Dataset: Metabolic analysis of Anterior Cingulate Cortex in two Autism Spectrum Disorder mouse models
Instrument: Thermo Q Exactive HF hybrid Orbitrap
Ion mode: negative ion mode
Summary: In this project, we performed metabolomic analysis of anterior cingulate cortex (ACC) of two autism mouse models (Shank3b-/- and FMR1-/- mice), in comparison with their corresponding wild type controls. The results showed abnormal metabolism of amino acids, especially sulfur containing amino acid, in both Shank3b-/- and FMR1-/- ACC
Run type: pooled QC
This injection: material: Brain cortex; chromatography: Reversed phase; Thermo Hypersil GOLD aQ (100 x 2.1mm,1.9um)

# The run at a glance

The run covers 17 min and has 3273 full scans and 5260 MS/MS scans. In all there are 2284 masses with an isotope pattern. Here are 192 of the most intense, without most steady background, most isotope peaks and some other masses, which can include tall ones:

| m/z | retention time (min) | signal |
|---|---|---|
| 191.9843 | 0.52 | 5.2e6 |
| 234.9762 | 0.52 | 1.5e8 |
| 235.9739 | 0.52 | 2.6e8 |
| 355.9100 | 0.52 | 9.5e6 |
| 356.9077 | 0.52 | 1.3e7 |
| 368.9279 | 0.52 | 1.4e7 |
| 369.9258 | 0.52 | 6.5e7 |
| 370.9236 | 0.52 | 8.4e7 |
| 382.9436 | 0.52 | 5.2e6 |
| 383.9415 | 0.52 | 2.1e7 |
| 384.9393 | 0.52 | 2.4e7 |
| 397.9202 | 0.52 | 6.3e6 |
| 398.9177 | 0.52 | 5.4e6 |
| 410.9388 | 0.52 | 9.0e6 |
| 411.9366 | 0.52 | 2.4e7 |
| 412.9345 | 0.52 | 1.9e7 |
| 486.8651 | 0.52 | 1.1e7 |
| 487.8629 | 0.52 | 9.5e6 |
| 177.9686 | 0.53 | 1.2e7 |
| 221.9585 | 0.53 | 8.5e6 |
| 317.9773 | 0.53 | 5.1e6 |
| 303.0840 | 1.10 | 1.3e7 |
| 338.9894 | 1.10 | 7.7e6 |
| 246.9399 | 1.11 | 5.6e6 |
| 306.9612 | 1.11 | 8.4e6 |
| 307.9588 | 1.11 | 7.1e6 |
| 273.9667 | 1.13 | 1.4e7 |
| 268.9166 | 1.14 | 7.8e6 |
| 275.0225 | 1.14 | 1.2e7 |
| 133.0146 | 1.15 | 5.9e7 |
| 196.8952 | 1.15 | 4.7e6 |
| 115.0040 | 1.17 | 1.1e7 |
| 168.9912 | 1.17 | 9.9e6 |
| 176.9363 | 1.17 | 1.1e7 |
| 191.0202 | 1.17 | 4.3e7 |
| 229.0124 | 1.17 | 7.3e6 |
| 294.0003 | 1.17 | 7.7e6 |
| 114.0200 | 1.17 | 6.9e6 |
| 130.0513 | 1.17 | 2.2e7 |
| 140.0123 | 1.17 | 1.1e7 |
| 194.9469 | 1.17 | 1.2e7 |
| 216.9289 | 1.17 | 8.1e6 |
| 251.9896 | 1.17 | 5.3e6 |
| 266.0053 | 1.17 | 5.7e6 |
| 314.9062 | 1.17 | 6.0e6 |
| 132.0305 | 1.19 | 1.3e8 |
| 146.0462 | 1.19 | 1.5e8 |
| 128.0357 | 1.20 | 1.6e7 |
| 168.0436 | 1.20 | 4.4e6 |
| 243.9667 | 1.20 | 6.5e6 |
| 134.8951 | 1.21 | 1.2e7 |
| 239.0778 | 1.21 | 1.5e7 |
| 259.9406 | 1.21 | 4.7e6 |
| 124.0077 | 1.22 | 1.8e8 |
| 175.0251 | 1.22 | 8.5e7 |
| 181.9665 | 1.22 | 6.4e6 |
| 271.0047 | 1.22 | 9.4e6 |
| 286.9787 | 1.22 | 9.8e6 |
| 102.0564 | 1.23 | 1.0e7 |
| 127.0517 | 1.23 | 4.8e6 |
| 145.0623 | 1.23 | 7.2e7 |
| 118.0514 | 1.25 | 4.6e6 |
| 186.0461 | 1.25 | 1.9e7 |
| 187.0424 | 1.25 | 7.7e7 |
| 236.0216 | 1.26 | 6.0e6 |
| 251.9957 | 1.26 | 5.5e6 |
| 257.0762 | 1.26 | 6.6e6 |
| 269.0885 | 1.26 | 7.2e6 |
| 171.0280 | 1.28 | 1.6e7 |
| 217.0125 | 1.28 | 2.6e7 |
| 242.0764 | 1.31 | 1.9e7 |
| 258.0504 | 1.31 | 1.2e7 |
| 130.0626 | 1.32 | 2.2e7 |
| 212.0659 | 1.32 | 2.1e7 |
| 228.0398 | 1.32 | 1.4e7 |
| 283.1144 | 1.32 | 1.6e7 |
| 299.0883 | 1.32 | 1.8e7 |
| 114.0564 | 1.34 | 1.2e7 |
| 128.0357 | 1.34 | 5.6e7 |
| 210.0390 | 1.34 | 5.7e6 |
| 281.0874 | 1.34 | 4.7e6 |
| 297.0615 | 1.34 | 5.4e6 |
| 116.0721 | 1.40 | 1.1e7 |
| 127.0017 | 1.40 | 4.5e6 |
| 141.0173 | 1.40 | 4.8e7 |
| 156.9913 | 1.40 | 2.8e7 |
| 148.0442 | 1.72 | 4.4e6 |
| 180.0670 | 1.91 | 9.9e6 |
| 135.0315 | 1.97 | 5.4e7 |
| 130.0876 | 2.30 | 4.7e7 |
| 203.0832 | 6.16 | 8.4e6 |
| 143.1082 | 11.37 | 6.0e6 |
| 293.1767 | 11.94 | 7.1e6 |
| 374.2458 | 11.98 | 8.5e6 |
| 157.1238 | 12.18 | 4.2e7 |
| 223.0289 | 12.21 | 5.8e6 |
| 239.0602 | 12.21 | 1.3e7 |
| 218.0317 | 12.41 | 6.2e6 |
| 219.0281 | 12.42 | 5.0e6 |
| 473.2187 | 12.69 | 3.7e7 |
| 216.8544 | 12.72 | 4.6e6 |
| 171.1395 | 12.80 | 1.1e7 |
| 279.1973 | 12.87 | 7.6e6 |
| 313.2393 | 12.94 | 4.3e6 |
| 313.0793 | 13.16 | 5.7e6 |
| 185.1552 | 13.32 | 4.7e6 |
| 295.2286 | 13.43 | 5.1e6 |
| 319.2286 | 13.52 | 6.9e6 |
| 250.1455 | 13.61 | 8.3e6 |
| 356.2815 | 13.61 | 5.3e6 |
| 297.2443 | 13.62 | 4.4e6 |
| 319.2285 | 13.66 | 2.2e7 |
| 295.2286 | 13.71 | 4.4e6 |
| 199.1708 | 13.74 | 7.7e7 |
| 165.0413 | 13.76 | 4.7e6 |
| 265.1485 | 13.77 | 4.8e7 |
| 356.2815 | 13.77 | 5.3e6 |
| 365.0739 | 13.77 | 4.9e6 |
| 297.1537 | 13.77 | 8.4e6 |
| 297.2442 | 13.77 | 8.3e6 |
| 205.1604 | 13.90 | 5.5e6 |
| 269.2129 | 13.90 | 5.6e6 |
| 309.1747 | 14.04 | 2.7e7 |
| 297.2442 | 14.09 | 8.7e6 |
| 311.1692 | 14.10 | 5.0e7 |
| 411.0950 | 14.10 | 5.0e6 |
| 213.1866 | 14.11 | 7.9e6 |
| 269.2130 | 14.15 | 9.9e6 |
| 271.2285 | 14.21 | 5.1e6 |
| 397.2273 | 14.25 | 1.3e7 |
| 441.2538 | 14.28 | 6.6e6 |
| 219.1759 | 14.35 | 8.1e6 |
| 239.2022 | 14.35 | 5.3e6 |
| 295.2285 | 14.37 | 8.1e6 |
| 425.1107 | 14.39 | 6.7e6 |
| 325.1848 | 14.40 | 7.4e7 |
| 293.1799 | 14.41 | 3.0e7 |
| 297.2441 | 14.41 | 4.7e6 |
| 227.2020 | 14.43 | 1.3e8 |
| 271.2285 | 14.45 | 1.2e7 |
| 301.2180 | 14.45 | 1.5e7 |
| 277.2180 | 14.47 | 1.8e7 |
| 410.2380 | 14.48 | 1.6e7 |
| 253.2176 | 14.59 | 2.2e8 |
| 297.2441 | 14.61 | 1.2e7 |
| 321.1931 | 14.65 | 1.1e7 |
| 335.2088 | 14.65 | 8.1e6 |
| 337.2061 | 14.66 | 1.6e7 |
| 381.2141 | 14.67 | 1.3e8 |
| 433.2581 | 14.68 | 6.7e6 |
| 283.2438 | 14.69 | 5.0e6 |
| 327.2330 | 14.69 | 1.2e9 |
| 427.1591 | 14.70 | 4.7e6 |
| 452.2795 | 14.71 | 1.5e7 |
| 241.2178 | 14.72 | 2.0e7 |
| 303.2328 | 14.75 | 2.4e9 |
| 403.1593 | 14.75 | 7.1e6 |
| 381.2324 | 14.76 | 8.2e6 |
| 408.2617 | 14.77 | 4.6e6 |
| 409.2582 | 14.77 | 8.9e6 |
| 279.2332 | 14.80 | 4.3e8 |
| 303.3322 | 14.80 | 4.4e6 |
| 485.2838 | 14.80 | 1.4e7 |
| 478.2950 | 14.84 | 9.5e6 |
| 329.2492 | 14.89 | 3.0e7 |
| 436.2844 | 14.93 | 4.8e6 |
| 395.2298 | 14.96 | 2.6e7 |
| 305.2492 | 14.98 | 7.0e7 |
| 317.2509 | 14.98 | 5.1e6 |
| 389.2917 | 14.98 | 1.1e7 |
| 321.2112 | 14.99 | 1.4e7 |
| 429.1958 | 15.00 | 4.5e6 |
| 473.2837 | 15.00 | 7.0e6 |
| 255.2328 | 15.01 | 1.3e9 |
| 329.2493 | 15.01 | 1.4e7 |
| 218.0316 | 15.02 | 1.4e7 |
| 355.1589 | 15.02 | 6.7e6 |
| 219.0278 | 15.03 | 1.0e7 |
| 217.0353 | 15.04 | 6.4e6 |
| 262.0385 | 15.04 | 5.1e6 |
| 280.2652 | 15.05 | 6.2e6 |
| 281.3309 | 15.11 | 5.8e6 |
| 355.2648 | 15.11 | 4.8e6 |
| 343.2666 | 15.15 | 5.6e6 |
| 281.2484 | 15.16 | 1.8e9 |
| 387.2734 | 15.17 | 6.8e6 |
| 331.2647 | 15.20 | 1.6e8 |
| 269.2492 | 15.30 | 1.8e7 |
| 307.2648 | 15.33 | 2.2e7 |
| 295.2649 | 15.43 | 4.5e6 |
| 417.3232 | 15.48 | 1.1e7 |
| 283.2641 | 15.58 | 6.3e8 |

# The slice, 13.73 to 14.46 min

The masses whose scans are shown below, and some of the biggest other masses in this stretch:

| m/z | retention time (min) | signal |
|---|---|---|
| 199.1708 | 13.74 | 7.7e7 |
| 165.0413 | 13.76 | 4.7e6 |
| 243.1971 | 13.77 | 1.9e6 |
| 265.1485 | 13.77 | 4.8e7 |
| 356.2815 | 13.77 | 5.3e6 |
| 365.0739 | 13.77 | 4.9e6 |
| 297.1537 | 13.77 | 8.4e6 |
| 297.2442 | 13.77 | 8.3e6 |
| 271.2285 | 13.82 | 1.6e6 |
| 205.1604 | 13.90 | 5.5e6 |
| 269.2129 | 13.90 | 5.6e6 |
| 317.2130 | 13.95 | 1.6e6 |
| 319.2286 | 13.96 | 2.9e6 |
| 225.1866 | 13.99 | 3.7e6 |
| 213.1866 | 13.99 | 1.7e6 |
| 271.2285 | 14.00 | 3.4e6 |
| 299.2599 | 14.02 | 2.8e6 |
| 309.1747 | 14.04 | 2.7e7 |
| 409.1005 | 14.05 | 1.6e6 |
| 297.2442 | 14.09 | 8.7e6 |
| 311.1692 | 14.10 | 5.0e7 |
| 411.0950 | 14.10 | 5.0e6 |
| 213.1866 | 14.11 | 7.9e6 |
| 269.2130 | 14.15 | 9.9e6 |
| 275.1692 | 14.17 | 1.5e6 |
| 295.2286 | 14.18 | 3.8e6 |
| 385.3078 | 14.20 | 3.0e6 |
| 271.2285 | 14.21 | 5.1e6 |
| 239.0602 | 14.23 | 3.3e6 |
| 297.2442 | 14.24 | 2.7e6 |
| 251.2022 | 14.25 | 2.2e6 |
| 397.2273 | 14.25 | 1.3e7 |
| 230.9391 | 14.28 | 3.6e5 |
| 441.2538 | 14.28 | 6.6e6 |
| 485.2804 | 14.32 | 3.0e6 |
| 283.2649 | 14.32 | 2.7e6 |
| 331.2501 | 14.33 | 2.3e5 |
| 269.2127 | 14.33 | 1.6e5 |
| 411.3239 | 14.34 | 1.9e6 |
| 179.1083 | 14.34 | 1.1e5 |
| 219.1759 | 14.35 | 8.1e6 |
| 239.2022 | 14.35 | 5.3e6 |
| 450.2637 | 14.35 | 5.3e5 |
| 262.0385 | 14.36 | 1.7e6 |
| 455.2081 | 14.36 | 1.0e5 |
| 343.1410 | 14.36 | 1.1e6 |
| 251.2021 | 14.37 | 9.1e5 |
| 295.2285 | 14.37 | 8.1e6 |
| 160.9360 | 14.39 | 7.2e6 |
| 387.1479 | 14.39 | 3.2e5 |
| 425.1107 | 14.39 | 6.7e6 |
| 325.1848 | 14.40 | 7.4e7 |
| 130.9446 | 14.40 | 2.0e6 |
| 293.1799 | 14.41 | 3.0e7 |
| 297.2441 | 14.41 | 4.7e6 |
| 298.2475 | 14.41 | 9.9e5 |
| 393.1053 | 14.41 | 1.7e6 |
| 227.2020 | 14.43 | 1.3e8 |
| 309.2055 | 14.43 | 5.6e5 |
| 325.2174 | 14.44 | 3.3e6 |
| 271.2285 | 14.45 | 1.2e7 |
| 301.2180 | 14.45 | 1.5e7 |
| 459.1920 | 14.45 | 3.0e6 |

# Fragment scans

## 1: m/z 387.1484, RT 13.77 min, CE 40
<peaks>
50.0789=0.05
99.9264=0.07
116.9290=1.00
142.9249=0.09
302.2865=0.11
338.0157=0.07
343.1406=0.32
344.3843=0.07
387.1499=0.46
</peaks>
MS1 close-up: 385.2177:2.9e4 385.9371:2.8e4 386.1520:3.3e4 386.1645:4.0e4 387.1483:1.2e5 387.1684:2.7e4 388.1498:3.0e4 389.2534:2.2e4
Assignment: Reads as iron adduct ion (FeC17H31O6-).

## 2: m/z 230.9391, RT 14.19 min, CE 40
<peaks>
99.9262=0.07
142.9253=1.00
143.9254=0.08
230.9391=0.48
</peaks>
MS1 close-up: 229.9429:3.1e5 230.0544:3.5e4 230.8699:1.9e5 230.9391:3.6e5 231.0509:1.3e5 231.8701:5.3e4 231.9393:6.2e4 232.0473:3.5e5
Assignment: Reads as inorganic or metal-containing ion.

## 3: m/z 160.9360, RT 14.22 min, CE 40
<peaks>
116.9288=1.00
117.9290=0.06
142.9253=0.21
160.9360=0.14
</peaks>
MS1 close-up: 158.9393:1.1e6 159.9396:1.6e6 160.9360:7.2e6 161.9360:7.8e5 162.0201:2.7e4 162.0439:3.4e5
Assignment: Reads as inorganic or metal-containing ion.

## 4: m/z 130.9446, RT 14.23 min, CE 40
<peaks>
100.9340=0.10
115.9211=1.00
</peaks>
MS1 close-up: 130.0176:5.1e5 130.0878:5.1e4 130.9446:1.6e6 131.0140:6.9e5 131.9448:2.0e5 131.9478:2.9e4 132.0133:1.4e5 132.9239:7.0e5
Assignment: Reads as inorganic or metal-containing ion.

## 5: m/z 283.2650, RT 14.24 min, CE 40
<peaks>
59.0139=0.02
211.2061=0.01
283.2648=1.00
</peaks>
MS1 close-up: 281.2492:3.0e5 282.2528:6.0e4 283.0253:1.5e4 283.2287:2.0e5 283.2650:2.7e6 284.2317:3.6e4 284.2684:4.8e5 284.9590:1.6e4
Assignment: Ion C18H35O2-, likely [M-H]- of C18H36O2; structure open. A better scan would help confirm this.
Structure candidates for C18H36O2 [M-H]-, most likely first: 37% Palmityl acetate, CCCCCCCCCCCCCCCCOC(C)=O; 7% 2-(4,4-dimethylpentan-2-yl)-5,7,7-trimethyloctanoic acid, CC(CCC(C(=O)O)C(C)CC(C)(C)C)CC(C)(C)C; 56% none of these
Peak formulas, by exact mass: 59.0139 = C2H3O2-; 283.2648 = precursor

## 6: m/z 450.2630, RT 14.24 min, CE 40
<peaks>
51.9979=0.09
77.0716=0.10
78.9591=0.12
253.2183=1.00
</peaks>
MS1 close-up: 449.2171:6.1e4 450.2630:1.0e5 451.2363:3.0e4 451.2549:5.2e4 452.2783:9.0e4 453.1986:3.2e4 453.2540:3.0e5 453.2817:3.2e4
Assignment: Likely the lipid LPE 16:1 (C21H42NO7P, [M-H]-).
Peak formulas, by exact mass: 78.9591 = O3P-; 253.2183 = C16H29O2- loss of C5H12NO5P

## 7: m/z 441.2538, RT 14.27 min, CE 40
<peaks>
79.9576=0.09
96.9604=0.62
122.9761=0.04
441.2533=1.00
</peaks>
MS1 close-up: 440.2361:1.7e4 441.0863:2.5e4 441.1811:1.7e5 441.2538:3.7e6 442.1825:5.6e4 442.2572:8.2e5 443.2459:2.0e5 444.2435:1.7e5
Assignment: [M-H]- of C20H42O8S; a weak lead is CCCCCCCCCCCCOCCOCCOCCOCCOS(=O)(=O)O or something close to it.
Peak formulas, by exact mass: 96.9604 = HO4S-; 122.9761 = C2H3O4S-; 441.2533 = precursor

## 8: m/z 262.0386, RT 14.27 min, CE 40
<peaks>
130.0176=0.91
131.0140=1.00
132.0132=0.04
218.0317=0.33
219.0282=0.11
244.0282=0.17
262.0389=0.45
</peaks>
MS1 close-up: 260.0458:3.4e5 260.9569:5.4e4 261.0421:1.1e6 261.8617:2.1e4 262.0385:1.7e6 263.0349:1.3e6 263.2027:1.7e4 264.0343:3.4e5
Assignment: Reads as metal adduct ion.

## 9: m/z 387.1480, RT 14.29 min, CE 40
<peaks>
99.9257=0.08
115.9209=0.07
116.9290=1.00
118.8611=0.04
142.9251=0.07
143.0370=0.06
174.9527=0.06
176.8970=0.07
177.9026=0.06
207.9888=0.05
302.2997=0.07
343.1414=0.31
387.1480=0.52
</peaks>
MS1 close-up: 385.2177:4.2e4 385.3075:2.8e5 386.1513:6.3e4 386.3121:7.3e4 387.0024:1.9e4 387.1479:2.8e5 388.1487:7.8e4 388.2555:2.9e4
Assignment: Reads as iron adduct ion (FeC17H31O6-).

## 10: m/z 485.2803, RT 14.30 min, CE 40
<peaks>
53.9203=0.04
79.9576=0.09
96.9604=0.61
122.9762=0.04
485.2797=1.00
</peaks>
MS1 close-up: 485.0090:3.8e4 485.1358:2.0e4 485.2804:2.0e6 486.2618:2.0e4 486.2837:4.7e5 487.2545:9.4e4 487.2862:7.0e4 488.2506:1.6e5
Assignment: [M-H]- of C22H46O9S; a weak lead is C12-alkyl-5-ethoxy-sulfate, CCCCCCCCCCCCOCCOCCOCCOCCOCCOS(=O)(=O)O or something close to it.
Peak formulas, by exact mass: 96.9604 = HO4S-; 122.9762 = C2H3O4S-; 485.2797 = precursor

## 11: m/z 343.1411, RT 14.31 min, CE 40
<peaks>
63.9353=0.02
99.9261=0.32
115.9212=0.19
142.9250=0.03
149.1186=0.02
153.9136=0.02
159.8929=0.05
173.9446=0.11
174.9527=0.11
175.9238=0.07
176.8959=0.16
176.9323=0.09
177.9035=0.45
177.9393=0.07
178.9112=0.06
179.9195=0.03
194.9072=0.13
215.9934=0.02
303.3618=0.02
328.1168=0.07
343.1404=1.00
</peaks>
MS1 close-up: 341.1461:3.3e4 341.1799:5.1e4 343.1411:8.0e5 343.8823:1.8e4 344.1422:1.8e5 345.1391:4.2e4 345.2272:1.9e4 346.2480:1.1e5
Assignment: Reads as metal adduct ion.

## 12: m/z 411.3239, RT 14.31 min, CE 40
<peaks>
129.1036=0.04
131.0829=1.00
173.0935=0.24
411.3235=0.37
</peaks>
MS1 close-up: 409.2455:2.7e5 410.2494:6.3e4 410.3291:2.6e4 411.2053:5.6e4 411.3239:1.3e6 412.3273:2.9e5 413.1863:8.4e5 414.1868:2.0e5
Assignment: Ion C23H43N2O4-, likely [M-H]- of C23H44N2O4; structure open. Likely class: Carboxylic acids and derivatives.
Peak formulas, by exact mass: 129.1036 = C6H13N2O-; 131.0829 = C5H11N2O2-; 173.0935 = C7H13N2O3-; 411.3235 = precursor

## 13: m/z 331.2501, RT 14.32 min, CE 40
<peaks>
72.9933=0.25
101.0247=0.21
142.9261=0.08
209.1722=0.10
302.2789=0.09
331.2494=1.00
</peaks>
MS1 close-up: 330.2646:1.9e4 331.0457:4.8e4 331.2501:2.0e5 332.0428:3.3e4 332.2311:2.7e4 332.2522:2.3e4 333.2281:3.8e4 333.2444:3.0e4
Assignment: Best ion formula, uncertain: C18H35O5-. A better scan would help confirm this.
Peak formulas, by exact mass: 72.9933 = C2HO3-; 101.0247 = C4H5O3-; 331.2494 = precursor

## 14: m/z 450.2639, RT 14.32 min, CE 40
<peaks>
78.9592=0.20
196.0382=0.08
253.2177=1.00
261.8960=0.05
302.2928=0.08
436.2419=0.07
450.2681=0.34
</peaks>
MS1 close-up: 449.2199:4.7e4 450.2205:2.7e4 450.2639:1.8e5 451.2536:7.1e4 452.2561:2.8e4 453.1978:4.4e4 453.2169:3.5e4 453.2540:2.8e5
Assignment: [M-H]- of LPE 16:1, C21H42NO7P (rule-based lipid annotation).
Peak formulas, by exact mass: 78.9592 = O3P-; 196.0382 = C5H11NO5P-; 253.2177 = C16H29O2- loss of C5H12NO5P; 450.2681 = precursor

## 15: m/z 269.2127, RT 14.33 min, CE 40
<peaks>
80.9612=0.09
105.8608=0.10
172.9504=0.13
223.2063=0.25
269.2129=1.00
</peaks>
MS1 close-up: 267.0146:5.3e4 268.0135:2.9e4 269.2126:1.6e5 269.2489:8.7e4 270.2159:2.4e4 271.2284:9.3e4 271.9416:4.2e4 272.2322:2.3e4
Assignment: Best ion formula, uncertain: C16H29O3-.

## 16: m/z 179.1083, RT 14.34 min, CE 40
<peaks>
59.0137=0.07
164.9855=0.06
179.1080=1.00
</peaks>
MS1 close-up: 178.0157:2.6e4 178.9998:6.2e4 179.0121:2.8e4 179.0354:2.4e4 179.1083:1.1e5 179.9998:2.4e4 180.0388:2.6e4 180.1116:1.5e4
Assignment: Best ion formula, uncertain: C11H15O2-. May be an in-source fragment. The spectrum may be mixed.
Peak formulas, by exact mass: 59.0137 = C2H3O2- loss of C9H12; 179.1080 = precursor

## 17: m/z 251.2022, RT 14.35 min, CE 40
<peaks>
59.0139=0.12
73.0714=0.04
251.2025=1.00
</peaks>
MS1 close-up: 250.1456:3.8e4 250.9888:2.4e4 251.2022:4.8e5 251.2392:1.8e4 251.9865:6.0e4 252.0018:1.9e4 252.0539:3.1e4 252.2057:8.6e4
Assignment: Best ion formula, uncertain: C16H27O2-. This ion alone may not settle the call.
Peak formulas, by exact mass: 59.0139 = C2H3O2- loss of C14H24; 251.2025 = precursor

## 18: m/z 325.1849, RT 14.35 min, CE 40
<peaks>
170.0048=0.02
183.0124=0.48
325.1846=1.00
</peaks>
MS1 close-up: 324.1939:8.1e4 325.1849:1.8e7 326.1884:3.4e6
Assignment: Composition C18H29O3S-; not identified further. Likely class: Benzene and substituted derivatives.
Peak formulas, by exact mass: 183.0124 = C8H7O3S- loss of C10H22; 325.1846 = precursor

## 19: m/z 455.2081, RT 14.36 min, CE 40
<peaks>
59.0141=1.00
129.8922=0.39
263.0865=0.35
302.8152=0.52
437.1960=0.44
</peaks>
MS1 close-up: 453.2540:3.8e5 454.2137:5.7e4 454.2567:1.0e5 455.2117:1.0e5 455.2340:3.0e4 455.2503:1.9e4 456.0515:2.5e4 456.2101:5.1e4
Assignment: Best ion formula, uncertain: C26H31O7-.

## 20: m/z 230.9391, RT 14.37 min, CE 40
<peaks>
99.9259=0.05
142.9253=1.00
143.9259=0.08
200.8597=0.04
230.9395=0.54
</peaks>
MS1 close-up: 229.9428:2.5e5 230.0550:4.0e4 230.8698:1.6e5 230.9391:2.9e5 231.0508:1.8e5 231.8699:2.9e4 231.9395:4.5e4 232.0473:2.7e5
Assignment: Reads as inorganic or metal-containing ion. The spectrum may be mixed.

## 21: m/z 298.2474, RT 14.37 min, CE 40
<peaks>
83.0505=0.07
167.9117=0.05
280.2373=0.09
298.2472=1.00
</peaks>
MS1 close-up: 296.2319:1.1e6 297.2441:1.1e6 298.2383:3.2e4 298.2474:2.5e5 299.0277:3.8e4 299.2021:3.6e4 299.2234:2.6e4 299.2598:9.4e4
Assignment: Composition C18H33O3-; not identified further. What was isolated is the M+1 isotope of that ion.

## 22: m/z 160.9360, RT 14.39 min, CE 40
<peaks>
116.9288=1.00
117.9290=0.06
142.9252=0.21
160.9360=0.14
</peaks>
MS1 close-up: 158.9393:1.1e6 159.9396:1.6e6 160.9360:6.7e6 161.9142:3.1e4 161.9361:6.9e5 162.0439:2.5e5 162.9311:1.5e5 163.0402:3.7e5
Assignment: Reads as inorganic or metal-containing ion.

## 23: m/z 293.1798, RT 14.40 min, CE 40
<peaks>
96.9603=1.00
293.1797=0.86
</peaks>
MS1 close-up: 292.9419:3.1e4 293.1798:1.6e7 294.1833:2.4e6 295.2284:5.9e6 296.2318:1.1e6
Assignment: Ion C14H29O4S-, likely [M-H]- of C14H30O4S; structure open. Likely class: Organic sulfuric acids and derivatives.
Peak formulas, by exact mass: 96.9603 = HO4S- loss of C14H28; 293.1797 = precursor

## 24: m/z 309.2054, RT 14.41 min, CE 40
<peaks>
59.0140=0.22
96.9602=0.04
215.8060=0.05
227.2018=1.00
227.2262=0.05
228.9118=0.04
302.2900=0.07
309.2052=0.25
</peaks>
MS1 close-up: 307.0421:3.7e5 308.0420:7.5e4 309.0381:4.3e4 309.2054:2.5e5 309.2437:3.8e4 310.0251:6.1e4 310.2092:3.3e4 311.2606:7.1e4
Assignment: Ion C16H30NaO4-, likely [M-H+HCOONa]- of C15H30O2; structure open. This ion alone may not settle the call.
Peak formulas, by exact mass: 59.0140 = C2H3O2-; 227.2018 = C14H27O2- loss of C2H3NaO2; 309.2052 = precursor

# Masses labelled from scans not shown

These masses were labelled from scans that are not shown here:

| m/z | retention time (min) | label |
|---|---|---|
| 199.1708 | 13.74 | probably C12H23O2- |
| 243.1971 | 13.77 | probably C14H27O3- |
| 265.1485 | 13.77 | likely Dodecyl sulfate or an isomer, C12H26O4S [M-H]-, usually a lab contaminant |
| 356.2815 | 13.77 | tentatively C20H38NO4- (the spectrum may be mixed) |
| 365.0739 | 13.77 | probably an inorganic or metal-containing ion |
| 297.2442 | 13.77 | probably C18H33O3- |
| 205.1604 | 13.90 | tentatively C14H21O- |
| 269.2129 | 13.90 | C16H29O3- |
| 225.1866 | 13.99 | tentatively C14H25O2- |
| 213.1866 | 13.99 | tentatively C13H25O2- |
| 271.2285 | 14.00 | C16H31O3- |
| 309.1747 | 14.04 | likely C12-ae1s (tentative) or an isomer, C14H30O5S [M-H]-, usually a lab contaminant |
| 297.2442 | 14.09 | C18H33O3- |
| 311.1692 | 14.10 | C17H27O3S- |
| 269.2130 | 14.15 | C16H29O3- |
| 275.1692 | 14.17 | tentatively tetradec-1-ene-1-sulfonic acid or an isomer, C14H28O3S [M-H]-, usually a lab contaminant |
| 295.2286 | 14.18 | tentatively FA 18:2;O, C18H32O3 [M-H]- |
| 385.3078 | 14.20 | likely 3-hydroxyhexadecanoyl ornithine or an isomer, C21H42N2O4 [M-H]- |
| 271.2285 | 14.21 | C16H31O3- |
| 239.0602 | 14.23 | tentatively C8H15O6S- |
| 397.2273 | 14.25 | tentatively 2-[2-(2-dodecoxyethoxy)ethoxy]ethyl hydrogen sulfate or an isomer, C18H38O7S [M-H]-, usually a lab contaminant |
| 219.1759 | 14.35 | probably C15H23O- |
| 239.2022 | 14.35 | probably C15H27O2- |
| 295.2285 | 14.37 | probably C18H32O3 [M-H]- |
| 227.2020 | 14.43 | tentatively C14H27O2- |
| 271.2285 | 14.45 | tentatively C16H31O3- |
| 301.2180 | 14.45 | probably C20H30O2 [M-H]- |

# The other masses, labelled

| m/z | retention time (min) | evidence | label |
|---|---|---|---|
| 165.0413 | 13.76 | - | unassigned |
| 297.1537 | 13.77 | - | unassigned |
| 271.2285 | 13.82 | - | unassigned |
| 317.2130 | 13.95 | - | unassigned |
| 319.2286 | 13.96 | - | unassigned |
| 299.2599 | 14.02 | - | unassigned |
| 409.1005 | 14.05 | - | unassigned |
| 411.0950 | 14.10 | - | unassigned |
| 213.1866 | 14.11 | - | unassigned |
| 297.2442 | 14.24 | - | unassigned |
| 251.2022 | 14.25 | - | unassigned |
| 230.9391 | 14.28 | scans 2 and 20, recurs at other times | probably an inorganic or metal-containing ion (perhaps background, or a peak's tail) |
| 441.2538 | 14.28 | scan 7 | tentatively CCCCCCCCCCCCOCCOCCOCCOCCOS(=O)(=O)O or an isomer, C20H42O8S [M-H]-, usually a lab contaminant |
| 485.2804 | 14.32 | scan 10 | tentatively C12-alkyl-5-ethoxy-sulfate or an isomer, C22H46O9S [M-H]-, usually a lab contaminant |
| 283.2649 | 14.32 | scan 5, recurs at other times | probably C18H36O2 [M-H]- (perhaps background, or a peak's tail) |
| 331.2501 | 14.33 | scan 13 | tentatively C18H35O5- |
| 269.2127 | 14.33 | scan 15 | tentatively C16H29O3- |
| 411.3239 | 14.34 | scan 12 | probably C23H44N2O4 [M-H]- |
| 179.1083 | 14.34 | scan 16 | tentatively C11H15O2- (the spectrum may be mixed) |
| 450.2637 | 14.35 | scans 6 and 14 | likely LPE 16:1, C21H42NO7P [M-H]- |
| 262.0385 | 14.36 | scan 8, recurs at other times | probably a metal adduct ion (perhaps background, or a peak's tail) |
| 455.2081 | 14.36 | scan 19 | tentatively C26H31O7- |
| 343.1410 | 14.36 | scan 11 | probably a metal adduct ion |
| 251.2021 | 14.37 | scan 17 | tentatively C16H27O2- |
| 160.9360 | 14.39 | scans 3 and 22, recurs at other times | probably an inorganic or metal-containing ion (perhaps background, or a peak's tail) |
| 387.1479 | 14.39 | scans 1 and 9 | probably an iron adduct ion |
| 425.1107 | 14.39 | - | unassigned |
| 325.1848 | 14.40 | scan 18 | C18H29O3S- |
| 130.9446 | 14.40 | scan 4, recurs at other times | probably an inorganic or metal-containing ion (perhaps background, or a peak's tail) |
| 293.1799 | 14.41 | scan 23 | probably C14H30O4S [M-H]- |
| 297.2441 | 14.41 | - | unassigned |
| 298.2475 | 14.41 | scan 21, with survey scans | probably an isotope peak of 297.2441 |
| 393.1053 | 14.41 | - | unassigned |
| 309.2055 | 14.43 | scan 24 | probably C15H30O2 [M-H+HCOONa]- |
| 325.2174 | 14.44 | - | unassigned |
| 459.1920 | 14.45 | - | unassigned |